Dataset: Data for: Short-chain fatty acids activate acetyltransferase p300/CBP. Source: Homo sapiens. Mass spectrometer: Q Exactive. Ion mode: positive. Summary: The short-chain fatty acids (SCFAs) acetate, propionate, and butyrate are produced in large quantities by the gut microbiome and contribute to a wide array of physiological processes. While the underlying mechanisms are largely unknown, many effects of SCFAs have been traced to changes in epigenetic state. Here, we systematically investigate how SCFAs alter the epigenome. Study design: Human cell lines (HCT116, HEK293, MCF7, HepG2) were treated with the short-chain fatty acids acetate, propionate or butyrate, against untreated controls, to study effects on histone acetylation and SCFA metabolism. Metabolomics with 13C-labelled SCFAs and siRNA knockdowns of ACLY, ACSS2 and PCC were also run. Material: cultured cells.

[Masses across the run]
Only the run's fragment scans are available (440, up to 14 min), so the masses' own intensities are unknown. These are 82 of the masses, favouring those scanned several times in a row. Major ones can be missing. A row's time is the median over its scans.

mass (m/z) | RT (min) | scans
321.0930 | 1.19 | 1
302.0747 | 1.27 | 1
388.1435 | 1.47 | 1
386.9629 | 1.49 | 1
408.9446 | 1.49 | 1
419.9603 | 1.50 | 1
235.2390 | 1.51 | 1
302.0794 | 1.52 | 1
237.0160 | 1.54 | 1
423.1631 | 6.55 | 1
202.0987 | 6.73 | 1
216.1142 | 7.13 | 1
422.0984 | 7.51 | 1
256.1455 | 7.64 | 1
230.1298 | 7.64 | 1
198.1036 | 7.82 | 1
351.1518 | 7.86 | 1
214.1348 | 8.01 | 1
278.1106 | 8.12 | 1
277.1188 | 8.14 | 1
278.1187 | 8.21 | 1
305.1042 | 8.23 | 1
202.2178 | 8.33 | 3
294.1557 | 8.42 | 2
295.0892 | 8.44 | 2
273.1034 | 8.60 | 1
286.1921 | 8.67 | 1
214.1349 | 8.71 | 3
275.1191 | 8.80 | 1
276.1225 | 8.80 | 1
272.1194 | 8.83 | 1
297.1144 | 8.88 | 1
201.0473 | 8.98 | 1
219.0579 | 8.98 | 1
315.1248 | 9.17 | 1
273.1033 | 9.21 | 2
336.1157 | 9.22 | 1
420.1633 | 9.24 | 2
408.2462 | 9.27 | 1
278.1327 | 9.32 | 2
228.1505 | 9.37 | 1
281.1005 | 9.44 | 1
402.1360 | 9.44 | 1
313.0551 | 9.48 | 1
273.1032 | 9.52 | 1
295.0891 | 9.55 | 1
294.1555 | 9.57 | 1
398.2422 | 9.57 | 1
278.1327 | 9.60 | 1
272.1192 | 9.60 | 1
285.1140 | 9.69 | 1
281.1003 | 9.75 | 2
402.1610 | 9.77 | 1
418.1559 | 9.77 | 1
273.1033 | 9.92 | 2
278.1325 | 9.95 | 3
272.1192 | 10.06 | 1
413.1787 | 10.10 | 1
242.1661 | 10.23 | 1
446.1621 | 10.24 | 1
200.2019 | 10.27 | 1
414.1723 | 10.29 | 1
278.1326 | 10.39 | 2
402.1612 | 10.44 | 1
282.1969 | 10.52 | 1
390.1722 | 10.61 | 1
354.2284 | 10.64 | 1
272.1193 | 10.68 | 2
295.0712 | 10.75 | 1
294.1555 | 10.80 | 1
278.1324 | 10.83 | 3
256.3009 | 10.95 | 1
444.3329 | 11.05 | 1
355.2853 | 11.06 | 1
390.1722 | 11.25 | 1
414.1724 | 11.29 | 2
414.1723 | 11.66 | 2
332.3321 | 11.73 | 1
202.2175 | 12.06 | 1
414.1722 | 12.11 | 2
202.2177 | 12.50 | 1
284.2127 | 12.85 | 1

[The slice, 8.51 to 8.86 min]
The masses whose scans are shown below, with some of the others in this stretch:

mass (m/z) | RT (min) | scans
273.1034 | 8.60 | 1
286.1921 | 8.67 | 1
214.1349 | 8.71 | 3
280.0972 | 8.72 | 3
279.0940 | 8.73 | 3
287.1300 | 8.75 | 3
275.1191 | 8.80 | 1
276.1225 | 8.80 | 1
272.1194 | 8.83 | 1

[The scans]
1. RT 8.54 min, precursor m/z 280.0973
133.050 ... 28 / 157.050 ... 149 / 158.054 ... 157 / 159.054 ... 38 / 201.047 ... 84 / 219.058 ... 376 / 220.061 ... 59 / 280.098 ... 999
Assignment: Best ion formula, uncertain: C18H16OP+. What was isolated is the M+1 isotope of that ion.

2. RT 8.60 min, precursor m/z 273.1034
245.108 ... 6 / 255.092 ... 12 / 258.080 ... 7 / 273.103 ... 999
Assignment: Likely formula C18H12N2O ([M+H]+, ion C18H13N2O+). (p = 0.89).
Annotated peaks: 273.103 = C18H13N2O+ (precursor); 258.080 = C17H10N2O+•; 255.092 = C18H11N2+; 245.108 = C17H13N2+
Possible structures for C18H12N2O [M+H]+ (probability): 5,7-dihydroindolo[2,3-b]carbazol-6-ol, Oc1c2[nH]c3ccccc3c2cc2c1[nH]c1ccccc12 (24%); 11,12-dihydroindolo[2,3-a]carbazol-5-ol, Oc1cc2c3ccccc3[nH]c2c2[nH]c3ccccc3c12 (22%); O=C1C2=C3Nc4ccccc4C3C=CN2c2ccccc21 (14%); 3-(quinolin-8-ylmethylidene)-1H-indol-2-one, O=C1Nc2ccccc2C1=Cc1cccc2cccnc12 (5%); not listed (35%)

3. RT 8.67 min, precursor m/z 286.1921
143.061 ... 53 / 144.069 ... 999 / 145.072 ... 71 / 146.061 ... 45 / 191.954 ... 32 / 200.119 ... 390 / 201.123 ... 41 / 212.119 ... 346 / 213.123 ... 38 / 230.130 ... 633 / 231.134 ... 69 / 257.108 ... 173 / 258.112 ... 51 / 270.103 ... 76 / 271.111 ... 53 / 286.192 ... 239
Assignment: Losses from the precursor: C4H8 to 230.130. Candidate ion formulas, none certain: C17H24N3O+ 0.77. Top candidate: [M+H]+ of C17H23N3O. Assuming C17H24N3O+: fragments: 230.130 C13H16N3O+, 212.119 C13H14N3+, 200.119 C12H14N3+, 146.061 C9H8NO+, 143.061 C9H7N2+.

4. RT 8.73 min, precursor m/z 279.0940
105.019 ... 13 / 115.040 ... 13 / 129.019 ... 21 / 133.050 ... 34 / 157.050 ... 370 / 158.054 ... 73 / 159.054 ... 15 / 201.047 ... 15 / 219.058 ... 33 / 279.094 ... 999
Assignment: Best ion formula, uncertain: C18H16OP+.

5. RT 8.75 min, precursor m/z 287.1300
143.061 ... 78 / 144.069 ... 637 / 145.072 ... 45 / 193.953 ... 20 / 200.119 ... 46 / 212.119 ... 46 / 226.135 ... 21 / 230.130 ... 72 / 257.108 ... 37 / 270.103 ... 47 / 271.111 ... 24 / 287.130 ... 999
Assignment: Best ion formula, uncertain: C18H15N4+. (p = 0.64).
Annotated peaks: 287.130 = C18H15N4+ (precursor); 270.103 = C18H12N3+; 144.069 = C9H8N2+•; 143.061 = C9H7N2+

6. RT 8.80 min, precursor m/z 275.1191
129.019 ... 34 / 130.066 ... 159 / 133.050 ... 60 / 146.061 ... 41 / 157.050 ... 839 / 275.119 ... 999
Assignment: Fragments with one fitting formula: 130.066 C9H8N+.

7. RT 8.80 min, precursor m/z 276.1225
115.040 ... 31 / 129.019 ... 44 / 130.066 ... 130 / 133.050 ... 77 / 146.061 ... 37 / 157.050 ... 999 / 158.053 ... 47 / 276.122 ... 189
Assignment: Best ion formula, uncertain: C13H19NNaO4+. (p = 0.63).
Annotated peaks: 276.122 = C13H19NNaO4+ (precursor); 130.066 = C9H8N+

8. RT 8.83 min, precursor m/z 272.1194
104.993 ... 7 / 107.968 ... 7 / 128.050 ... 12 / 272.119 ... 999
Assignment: The ion is C18H14N3+. This scan alone may not settle the call.

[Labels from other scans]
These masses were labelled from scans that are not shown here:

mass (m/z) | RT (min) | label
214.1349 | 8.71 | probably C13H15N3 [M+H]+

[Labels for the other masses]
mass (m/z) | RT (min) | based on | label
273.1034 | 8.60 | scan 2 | probably C18H12N2O [M+H]+
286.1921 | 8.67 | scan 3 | no label
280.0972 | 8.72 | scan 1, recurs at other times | perhaps an isotope peak of C18H16OP+ (perhaps background, or a peak's tail)
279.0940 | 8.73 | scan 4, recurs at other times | tentatively C18H16OP+ (perhaps background, or a peak's tail)
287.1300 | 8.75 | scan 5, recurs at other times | tentatively C18H15N4+ (perhaps background, or a peak's tail)
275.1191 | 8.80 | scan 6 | no label
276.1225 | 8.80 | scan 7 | tentatively C13H19NNaO4+
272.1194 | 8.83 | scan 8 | probably C18H14N3+